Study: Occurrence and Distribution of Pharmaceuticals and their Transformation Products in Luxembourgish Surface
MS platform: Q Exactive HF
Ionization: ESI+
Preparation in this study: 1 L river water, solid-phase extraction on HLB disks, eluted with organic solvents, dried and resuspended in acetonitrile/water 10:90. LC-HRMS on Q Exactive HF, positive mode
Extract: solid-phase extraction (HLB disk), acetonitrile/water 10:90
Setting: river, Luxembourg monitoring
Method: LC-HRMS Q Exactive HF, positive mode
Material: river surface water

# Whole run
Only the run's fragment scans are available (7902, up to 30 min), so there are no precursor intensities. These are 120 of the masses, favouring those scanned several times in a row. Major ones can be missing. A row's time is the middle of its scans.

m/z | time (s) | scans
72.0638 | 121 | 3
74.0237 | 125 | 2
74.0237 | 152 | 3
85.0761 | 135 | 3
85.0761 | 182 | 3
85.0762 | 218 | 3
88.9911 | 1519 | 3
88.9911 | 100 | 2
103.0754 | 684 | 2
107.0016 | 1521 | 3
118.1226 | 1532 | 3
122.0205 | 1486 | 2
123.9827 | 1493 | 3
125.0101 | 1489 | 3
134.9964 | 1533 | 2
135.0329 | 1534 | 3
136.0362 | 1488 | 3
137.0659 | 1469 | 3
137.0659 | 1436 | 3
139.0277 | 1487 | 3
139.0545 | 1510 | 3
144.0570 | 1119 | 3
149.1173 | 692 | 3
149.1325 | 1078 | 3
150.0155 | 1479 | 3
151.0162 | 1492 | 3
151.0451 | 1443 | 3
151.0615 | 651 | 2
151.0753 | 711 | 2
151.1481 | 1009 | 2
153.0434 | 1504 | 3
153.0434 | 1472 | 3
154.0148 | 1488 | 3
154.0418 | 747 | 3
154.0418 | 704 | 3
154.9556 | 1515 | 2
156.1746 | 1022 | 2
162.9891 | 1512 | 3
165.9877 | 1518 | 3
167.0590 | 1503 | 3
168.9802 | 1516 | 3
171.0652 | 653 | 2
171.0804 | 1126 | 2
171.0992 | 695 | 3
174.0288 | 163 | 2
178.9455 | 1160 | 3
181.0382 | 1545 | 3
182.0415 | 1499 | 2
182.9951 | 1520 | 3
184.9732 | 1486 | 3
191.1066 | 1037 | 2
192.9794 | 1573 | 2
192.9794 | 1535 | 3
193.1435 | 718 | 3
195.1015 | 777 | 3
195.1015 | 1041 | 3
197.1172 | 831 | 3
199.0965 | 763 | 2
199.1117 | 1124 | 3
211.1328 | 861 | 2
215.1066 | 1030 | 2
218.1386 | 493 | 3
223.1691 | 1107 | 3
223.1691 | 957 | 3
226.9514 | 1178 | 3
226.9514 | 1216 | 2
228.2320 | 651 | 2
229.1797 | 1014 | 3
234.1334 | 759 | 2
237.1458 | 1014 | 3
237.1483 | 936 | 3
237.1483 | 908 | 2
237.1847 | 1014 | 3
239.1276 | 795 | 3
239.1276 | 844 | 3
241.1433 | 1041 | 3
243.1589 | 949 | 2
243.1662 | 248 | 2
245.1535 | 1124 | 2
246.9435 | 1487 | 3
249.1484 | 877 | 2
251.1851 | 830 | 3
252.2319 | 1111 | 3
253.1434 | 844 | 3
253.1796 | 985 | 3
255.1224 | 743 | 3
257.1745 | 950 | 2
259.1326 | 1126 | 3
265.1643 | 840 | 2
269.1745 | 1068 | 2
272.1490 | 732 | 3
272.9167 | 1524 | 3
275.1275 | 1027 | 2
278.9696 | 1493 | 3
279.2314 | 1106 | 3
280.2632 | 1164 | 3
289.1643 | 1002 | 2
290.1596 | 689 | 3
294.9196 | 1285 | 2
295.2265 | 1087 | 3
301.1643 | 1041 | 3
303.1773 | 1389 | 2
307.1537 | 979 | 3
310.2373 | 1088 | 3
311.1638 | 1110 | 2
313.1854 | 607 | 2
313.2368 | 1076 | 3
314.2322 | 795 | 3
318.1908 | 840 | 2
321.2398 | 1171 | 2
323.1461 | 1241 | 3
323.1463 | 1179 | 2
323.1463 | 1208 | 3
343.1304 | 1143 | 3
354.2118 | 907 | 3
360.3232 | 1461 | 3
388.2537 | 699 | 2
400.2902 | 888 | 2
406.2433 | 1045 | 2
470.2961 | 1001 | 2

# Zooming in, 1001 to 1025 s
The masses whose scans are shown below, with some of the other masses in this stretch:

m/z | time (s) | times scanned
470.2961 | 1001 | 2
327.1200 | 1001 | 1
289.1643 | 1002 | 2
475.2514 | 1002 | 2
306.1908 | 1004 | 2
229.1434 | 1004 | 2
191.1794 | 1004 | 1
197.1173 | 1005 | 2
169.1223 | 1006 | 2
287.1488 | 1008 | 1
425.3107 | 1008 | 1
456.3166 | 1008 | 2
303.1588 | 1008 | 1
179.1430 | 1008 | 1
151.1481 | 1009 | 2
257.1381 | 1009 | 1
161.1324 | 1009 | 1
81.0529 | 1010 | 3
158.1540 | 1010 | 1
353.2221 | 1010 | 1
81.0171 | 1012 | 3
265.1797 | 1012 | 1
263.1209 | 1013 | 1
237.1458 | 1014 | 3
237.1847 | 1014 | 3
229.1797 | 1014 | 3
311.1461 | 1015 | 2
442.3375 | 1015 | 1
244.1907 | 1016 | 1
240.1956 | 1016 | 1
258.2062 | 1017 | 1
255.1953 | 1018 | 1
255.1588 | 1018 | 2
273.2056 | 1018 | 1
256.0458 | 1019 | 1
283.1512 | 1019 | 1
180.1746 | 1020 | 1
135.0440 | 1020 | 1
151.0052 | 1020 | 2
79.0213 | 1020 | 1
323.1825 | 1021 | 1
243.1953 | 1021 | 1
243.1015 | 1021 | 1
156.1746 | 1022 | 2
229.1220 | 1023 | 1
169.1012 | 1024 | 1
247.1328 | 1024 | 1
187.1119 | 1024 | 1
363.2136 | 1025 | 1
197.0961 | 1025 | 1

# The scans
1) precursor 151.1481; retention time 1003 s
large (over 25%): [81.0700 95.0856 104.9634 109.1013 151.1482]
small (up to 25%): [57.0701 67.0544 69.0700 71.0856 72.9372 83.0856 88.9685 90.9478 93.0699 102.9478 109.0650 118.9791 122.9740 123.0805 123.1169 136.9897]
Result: Composition C11H19+; not identified further.
Fragment ions:
- 57.0701 C4H9+ loss of C7H10
- 67.0544 C5H7+ loss of C6H12
- 69.0700 C5H9+ loss of C6H10
- 71.0856 C5H11+ loss of C6H8
- 81.0700 C6H9+ loss of C5H10
- 95.0856 C7H11+ loss of C4H8
- 109.1013 C8H13+ loss of C3H6
- 123.1169 C9H15+ loss of C2H4
- 151.1482 C11H19+ precursor

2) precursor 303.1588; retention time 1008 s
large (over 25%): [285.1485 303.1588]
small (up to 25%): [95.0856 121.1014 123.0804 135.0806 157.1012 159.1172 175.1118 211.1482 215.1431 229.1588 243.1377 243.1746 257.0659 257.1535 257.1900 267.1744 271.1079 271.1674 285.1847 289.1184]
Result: Probably not a sample metabolite as such: calcium adduct ion, CaC12H27N2O4+.

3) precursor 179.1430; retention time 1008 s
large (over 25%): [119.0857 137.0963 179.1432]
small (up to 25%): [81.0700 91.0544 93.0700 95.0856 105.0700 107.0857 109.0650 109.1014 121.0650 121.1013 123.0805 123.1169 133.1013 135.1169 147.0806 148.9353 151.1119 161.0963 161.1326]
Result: Composition C12H19O+; not identified further.
Fragment ions:
- 81.0700 C6H9+ loss of C6H10O
- 91.0544 C7H7+ loss of C5H12O
- 93.0700 C7H9+ loss of C5H10O
- 95.0856 C7H11+ loss of C5H8O
- 105.0700 C8H9+ loss of C4H10O
- 107.0857 C8H11+ loss of C4H8O
- 109.0650 C7H9O+ loss of C5H10
- 109.1014 C8H13+ loss of C4H6O
- 119.0857 C9H11+ loss of C3H8O
- 121.0650 C8H9O+ loss of C4H10
- 121.1013 C9H13+ loss of C3H6O
- 123.0805 C8H11O+ loss of C4H8
- 123.1169 C9H15+ loss of C3H4O
- 133.1013 C10H13+ loss of C2H6O
- 135.1169 C10H15+ loss of C2H4O
- 137.0963 C9H13O+ loss of C3H6
- 151.1119 C10H15O+ loss of C2H4
- 161.1326 C12H17+ loss of H2O
- 179.1432 C12H19O+ precursor

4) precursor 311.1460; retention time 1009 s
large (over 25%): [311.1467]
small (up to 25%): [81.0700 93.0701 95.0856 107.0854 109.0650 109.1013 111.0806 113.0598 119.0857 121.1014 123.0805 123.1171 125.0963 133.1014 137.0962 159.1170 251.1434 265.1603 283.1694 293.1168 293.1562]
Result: Tentative composition C14H24NaO6+. This spectrum alone may not be enough to confirm it.
Fragment ions:
- 81.0700 C6H9+
- 93.0701 C7H9+
- 95.0856 C7H11+
- 107.0854 C8H11+
- 109.0650 C7H9O+
- 109.1013 C8H13+
- 111.0806 C7H11O+
- 113.0598 C6H9O2+ loss of C8H15NaO4
- 119.0857 C9H11+
- 121.1014 C9H13+ loss of C5H11NaO6
- 123.0805 C8H11O+ loss of C6H13NaO5
- 123.1171 C9H15+ loss of C5H9NaO6
- 125.0963 C8H13O+ loss of C6H11NaO5
- 133.1014 C10H13+
- 137.0962 C9H13O+ loss of C5H11NaO5
- 159.1170 C12H15+
- 311.1467 C14H24NaO6+ precursor

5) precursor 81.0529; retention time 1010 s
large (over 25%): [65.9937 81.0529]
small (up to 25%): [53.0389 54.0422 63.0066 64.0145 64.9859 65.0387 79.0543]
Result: Tentative composition C5H6N+. What was isolated is the M+1 isotope of that ion.

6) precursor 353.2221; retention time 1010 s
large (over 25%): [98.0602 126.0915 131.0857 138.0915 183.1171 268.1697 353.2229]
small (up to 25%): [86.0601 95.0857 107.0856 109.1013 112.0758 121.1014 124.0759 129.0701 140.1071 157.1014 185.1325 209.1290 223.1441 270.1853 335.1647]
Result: Composition C22H29N2O2+; not identified further.
Fragment ions:
- 86.0601 C4H8NO+
- 98.0602 C5H8NO+
- 112.0758 C6H10NO+
- 124.0759 C7H10NO+
- 126.0915 C7H12NO+
- 129.0701 C10H9+
- 131.0857 C10H11+
- 138.0915 C8H12NO+
- 140.1071 C8H14NO+
- 183.1171 C14H15+ loss of C8H14N2O2
- 185.1325 C14H17+ loss of C8H12N2O2
- 209.1290 C11H17N2O2+ loss of C11H12
- 223.1441 C12H19N2O2+ loss of C10H10
- 268.1697 C18H22NO+ loss of C4H7NO
- 270.1853 C18H24NO+ loss of C4H5NO
- 353.2229 C22H29N2O2+ precursor

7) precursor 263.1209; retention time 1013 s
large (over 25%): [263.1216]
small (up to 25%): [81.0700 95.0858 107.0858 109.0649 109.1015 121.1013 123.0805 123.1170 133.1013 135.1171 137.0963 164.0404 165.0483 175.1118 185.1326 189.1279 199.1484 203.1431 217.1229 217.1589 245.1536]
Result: Candidate ion formulas, none certain: C14H19N2OS+ 0.51. Assuming C14H19N2OS+: peaks explained: 203.1431 C14H19O+, 189.1279 C13H17O+, 185.1326 C14H17+, 175.1118 C12H15O+, 165.0483 C8H9N2S+, 137.0963 C9H13O+, 135.1171 C10H15+, 133.1013 C10H13+, 123.1170 C9H15+, 123.0805 C8H11O+, 121.1013 C9H13+, 109.1015 C8H13+, 109.0649 C7H9O+, 107.0858 C8H11+, 95.0858 C7H11+, 81.0700 C6H9+. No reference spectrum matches.

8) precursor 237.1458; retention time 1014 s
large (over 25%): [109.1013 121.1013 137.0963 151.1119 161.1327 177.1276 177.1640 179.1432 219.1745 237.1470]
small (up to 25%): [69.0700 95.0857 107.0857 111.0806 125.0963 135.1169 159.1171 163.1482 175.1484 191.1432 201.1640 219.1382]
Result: Tentative composition C12H22NaO3+. This spectrum alone may not be enough to confirm it.
Fragment ions:
- 69.0700 C5H9+ loss of C7H13NaO3
- 95.0857 C7H11+ loss of C5H11NaO3
- 107.0857 C8H11+
- 109.1013 C8H13+ loss of C4H9NaO3
- 111.0806 C7H11O+ loss of C5H11NaO2
- 121.1013 C9H13+
- 125.0963 C8H13O+ loss of C4H9NaO2
- 135.1169 C10H15+
- 137.0963 C9H13O+
- 151.1119 C10H15O+
- 159.1171 C12H15+
- 161.1327 C12H17+
- 163.1482 C12H19+
- 177.1276 C12H17O+
- 179.1432 C12H19O+
- 237.1470 C12H22NaO3+ precursor

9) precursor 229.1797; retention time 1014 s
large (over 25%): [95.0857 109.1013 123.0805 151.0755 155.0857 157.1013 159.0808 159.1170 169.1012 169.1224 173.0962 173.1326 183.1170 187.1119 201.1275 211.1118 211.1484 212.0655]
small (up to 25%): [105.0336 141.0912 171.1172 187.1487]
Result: Tentative composition C13H25O3+.

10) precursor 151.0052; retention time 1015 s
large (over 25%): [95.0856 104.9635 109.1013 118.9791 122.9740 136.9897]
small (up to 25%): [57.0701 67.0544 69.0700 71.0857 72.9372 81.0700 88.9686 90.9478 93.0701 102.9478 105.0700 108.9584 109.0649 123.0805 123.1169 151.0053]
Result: Reads as inorganic or metal-containing ion.

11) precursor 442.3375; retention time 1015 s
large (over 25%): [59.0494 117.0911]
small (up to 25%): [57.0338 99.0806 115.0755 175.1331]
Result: Likely PPG (7), CC(O)COC(C)COC(C)COC(C)COC(C)COC(C)COC(C)CO (C21H44O8, [M+NH4]+).
Fragment ions:
- 57.0338 C3H5O+
- 59.0494 C3H7O+
- 117.0911 C6H13O2+
- 175.1331 C9H19O3+
Chance of each structure for C21H44O8 [M+NH4]+:
- PPG (7), CC(O)COC(C)COC(C)COC(C)COC(C)COC(C)COC(C)CO 0.86
- CC(O)COCC(C)OCC(C)OCC(C)OCC(C)OCC(C)OCC(C)O 0.03
- something else 0.11

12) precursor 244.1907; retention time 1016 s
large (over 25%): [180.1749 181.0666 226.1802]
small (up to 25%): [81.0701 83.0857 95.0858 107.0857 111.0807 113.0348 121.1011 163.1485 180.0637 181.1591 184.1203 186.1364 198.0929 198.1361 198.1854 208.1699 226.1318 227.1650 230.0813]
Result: Likely N-Undecanoylglycine, CCCCCCCCCCC(=O)NCC(=O)O or a close isomer (C13H25NO3, [M+H]+).
Fragment ions:
- 81.0701 C6H9+ loss of C7H17NO3
- 83.0857 C6H11+ loss of C7H15NO3
- 95.0858 C7H11+ loss of C6H15NO3
- 107.0857 C8H11+
- 111.0807 C7H11O+ loss of C6H15NO2
- 121.1011 C9H13+
- 163.1485 C12H19+
- 180.1749 C12H22N+ loss of CH2O2 + H2O
- 181.1591 C12H21O+ loss of CH5NO2
- 198.1854 C12H24NO+ loss of CH2O2
- 208.1699 C13H22NO+ loss of 2 H2O
- 226.1802 C13H24NO2+ loss of H2O
- 227.1650 C13H23O3+ loss of NH3

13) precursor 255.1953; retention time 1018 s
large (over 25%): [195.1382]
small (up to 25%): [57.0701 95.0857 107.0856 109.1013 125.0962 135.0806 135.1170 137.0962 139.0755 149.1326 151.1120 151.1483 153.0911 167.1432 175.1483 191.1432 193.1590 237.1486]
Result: Likely formula C15H26O3 ([M+H]+, ion C15H27O3+).
Fragment ions:
- 57.0701 C4H9+ loss of C11H18O3
- 109.1013 C8H13+ loss of C7H14O3
- 137.0962 C9H13O+ loss of C6H14O2
- 139.0755 C8H11O2+ loss of C7H16O
- 149.1326 C11H17+ loss of C4H10O3
- 151.1483 C11H19+ loss of C4H8O3
- 167.1432 C11H19O+ loss of C4H8O2
- 191.1432 C13H19O+
- 193.1590 C13H21O+ loss of C2H6O2
- 195.1382 C12H19O2+ loss of C3H8O

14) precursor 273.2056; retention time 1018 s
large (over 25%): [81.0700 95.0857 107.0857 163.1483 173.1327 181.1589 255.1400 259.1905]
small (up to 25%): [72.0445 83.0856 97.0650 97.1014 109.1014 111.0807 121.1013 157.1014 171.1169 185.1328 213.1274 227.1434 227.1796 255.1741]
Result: Likely formula C15H28O4 ([M+H]+, ion C15H29O4+). This scan alone may not settle the call.
Fragment ions:
- 81.0700 C6H9+ loss of C9H20O4
- 83.0856 C6H11+ loss of C9H18O4
- 95.0857 C7H11+ loss of C8H18O4
- 97.0650 C6H9O+ loss of C9H20O3
- 97.1014 C7H13+ loss of C8H16O4
- 107.0857 C8H11+
- 109.1014 C8H13+ loss of C7H16O4
- 111.0807 C7H11O+ loss of C8H18O3
- 121.1013 C9H13+
- 157.1014 C12H13+
- 163.1483 C12H19+
- 171.1169 C13H15+
- 173.1327 C13H17+
- 181.1589 C12H21O+ loss of C3H8O3
- 185.1328 C14H17+
- 259.1905 C14H27O4+ loss of CH2
Chance of each structure for C15H28O4 [M+H]+:
- Dimethyl brassylate, COC(=O)CCCCCCCCCCCC(=O)OC 0.10
- something else 0.90

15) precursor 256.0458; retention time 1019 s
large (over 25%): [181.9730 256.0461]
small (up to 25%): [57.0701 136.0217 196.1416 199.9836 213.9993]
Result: Likely formula C11H13NO2S2 ([M+H]+, ion C11H14NO2S2+).
Fragment ions:
- 57.0701 C4H9+ loss of C7H5NO2S2
- 136.0217 C7H6NS+ loss of C4H8O2S
- 181.9730 C7H4NOS2+ loss of C4H10O
- 199.9836 C7H6NO2S2+ loss of C4H8
- 213.9993 C8H8NO2S2+ loss of C3H6
- 256.0461 C11H14NO2S2+ precursor
Chance of each structure for C11H13NO2S2 [M+H]+:
- 2-tert-butylsulfonyl-1,3-benzothiazole, CC(C)(C)S(=O)(=O)c1nc2ccccc2s1 0.06
- 2-butylsulfonyl-1,3-benzothiazole, CCCCS(=O)(=O)c1nc2ccccc2s1 0.05
- CCC(C)S(=O)(=O)c1nc2ccccc2s1 (in silico) 0.03
- something else 0.86

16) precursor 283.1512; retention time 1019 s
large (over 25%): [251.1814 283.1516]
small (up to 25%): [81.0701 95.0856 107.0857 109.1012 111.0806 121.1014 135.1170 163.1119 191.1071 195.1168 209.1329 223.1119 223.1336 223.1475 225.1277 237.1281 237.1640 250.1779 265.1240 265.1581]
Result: Low-mass fragments fit 121.1014 C9H13+, 109.1012 C8H13+, 107.0857 C8H11+, 95.0856 C7H11+, 81.0701 C6H9+. No formula scored well. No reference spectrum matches.

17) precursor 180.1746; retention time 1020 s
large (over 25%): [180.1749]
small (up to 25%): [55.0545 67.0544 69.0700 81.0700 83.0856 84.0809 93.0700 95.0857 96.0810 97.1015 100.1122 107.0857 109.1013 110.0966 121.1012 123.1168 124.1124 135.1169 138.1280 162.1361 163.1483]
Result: Level 3: related to the [M+H-2H2O]+ ion of 12-Hydroxy lauric acid, O=C(O)CCCCCCCCCCCO, with +HN -O (-0.9840 Da). That gives C12H22N+. Most simply O replaced by NH (such as acid to amide), position undetermined. The scaffold is a hypothesis.
Fragment ions:
- 55.0545 C4H7+ loss of C8H15N
- 67.0544 C5H7+ loss of C7H15N
- 69.0700 C5H9+ loss of C7H13N
- 81.0700 C6H9+ loss of C6H13N
- 83.0856 C6H11+ loss of C6H11N
- 84.0809 C5H10N+ loss of C7H12
- 93.0700 C7H9+ loss of C5H13N
- 95.0857 C7H11+ loss of C5H11N
- 96.0810 C6H10N+ loss of C6H12
- 97.1015 C7H13+ loss of C5H9N
- 107.0857 C8H11+ loss of C4H11N
- 109.1013 C8H13+ loss of C4H9N
- 110.0966 C7H12N+ loss of C5H10
- 121.1012 C9H13+ loss of C3H9N
- 123.1168 C9H15+ loss of C3H7N
- 124.1124 C8H14N+ loss of C4H8
- 135.1169 C10H15+ loss of C2H7N
- 138.1280 C9H16N+ loss of C3H6
- 163.1483 C12H19+ loss of NH3
- 180.1749 C12H22N+ precursor

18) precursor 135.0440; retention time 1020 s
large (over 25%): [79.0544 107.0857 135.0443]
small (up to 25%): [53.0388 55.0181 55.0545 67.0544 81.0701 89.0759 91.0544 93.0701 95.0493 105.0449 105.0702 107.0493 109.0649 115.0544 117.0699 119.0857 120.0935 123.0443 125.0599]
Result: Composition C8H7O2+; not identified further.
Fragment ions:
- 53.0388 C4H5+ loss of C4H2O2
- 55.0181 C3H3O+ loss of C5H4O
- 79.0544 C6H7+ loss of C2O2
- 91.0544 C7H7+ loss of CO2
- 107.0493 C7H7O+ loss of CO
- 135.0443 C8H7O2+ precursor

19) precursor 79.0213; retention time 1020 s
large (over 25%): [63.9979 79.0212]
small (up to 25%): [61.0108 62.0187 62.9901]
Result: C2H6OS, seen as [M+H]+; assigned to Dimethyl sulfoxide, C[S+](C)[O-].
Fragment ions:
- 61.0108 C2H5S+ loss of H2O
- 79.0212 C2H7OS+ precursor
Chance of each structure for C2H6OS [M+H]+:
- Dimethyl sulfoxide, C[S+](C)[O-] 0.90
- something else 0.10

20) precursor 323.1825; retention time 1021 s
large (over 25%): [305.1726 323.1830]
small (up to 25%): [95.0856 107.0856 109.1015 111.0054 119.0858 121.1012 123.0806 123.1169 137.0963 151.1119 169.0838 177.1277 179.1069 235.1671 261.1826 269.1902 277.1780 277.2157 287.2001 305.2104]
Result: Tentative composition C16H28NaO5+. Another ion of the same compound would help confirm this.
Fragment ions:
- 95.0856 C7H11+
- 107.0856 C8H11+
- 109.1015 C8H13+
- 111.0054 C3H4NaO3+
- 119.0858 C9H11+
- 121.1012 C9H13+
- 123.0806 C8H11O+
- 123.1169 C9H15+
- 137.0963 C9H13O+ loss of C7H15NaO4
- 151.1119 C10H15O+ loss of C6H13NaO4
- 169.0838 C7H14NaO3+ loss of C9H14O2
- 177.1277 C12H17O+
- 179.1069 C11H15O2+
- 235.1671 C13H24NaO2+ loss of C3H4O3
- 261.1826 C15H26NaO2+ loss of CH2O3
- 277.1780 C15H26NaO3+ loss of CH2O2
- 305.1726 C16H26NaO4+ loss of H2O
- 323.1830 C16H28NaO5+ precursor

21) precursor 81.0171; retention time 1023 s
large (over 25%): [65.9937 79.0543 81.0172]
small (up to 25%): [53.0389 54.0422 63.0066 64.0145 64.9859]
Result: Mass differences fit H2O to 63.0066. No formula scored well. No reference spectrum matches.

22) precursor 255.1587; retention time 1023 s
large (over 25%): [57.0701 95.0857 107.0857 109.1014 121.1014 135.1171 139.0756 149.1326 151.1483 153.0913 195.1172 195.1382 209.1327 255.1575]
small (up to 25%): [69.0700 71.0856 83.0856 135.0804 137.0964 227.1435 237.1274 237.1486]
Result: Tentative composition C14H23O4+.
Fragment ions:
- 57.0701 C4H9+ loss of C10H14O4
- 69.0700 C5H9+ loss of C9H14O4
- 71.0856 C5H11+ loss of C9H12O4
- 83.0856 C6H11+ loss of C8H12O4
- 95.0857 C7H11+ loss of C7H12O4
- 107.0857 C8H11+ loss of C6H12O4
- 109.1014 C8H13+ loss of C6H10O4
- 121.1014 C9H13+ loss of C5H10O4
- 135.0804 C9H11O+ loss of C5H12O3
- 135.1171 C10H15+ loss of C4H8O4
- 137.0964 C9H13O+ loss of C5H10O3
- 139.0756 C8H11O2+ loss of C6H12O2
- 149.1326 C11H17+ loss of C3H6O4
- 151.1483 C11H19+ loss of C3H4O4
- 153.0913 C9H13O2+ loss of C5H10O2
- 195.1382 C12H19O2+ loss of C2H4O2
- 237.1486 C14H21O3+ loss of H2O
- 255.1575 C14H23O4+ precursor

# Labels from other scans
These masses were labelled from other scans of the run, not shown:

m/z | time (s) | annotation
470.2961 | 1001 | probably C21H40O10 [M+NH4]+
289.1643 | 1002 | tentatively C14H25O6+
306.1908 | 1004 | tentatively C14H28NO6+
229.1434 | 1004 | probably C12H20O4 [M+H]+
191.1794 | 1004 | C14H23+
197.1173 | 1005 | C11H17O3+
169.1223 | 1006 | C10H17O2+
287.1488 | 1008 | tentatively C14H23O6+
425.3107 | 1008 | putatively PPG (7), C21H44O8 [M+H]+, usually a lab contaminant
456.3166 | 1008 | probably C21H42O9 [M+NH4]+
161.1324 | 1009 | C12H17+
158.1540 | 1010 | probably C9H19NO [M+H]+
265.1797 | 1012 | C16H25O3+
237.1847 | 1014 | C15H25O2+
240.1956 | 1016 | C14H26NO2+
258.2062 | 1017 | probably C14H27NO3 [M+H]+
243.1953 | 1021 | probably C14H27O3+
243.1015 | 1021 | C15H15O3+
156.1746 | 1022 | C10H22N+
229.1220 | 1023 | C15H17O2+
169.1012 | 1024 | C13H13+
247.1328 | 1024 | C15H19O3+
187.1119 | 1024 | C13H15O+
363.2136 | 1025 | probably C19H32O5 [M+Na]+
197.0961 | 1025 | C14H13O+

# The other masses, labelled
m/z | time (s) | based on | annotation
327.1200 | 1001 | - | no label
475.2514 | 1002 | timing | probably [M+Na]+ of the molecule that gives 470.2961 (C21H40O10)
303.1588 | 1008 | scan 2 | probably a calcium adduct ion
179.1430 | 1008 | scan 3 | C12H19O+
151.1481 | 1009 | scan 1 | C11H19+
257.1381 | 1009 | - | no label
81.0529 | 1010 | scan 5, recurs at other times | perhaps an isotope peak of C5H6N+ (perhaps background, or a peak's tail)
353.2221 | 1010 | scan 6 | C22H29N2O2+
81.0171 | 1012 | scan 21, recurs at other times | no label (perhaps background, or a peak's tail)
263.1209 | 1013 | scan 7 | no label
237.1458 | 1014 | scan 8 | tentatively C12H22NaO3+
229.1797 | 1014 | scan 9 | tentatively C13H25O3+
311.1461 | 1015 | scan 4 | tentatively C14H24NaO6+
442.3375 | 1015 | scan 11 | likely PPG (7), C21H44O8 [M+NH4]+, usually a lab contaminant
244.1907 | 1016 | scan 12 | likely N-Undecanoylglycine or an isomer, C13H25NO3 [M+H]+
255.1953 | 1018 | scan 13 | probably C15H26O3 [M+H]+
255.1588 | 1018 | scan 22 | tentatively C14H23O4+
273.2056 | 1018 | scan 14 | probably C15H28O4 [M+H]+
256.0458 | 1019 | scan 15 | probably C11H13NO2S2 [M+H]+
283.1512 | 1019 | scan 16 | no label
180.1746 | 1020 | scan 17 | C12H22N+
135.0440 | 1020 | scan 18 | C8H7O2+
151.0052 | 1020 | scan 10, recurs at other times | probably an inorganic or metal-containing ion (perhaps background, or a peak's tail)
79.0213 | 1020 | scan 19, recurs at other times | Dimethyl sulfoxide, C2H6OS [M+H]+, usually a lab contaminant (perhaps background, or a peak's tail)
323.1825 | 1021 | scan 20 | tentatively C16H28NaO5+

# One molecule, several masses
- At 1001 s, 2 masses probably come from one molecule, C21H40O10: 470.2961 [M+NH4]+ and 475.2514 [M+Na]+.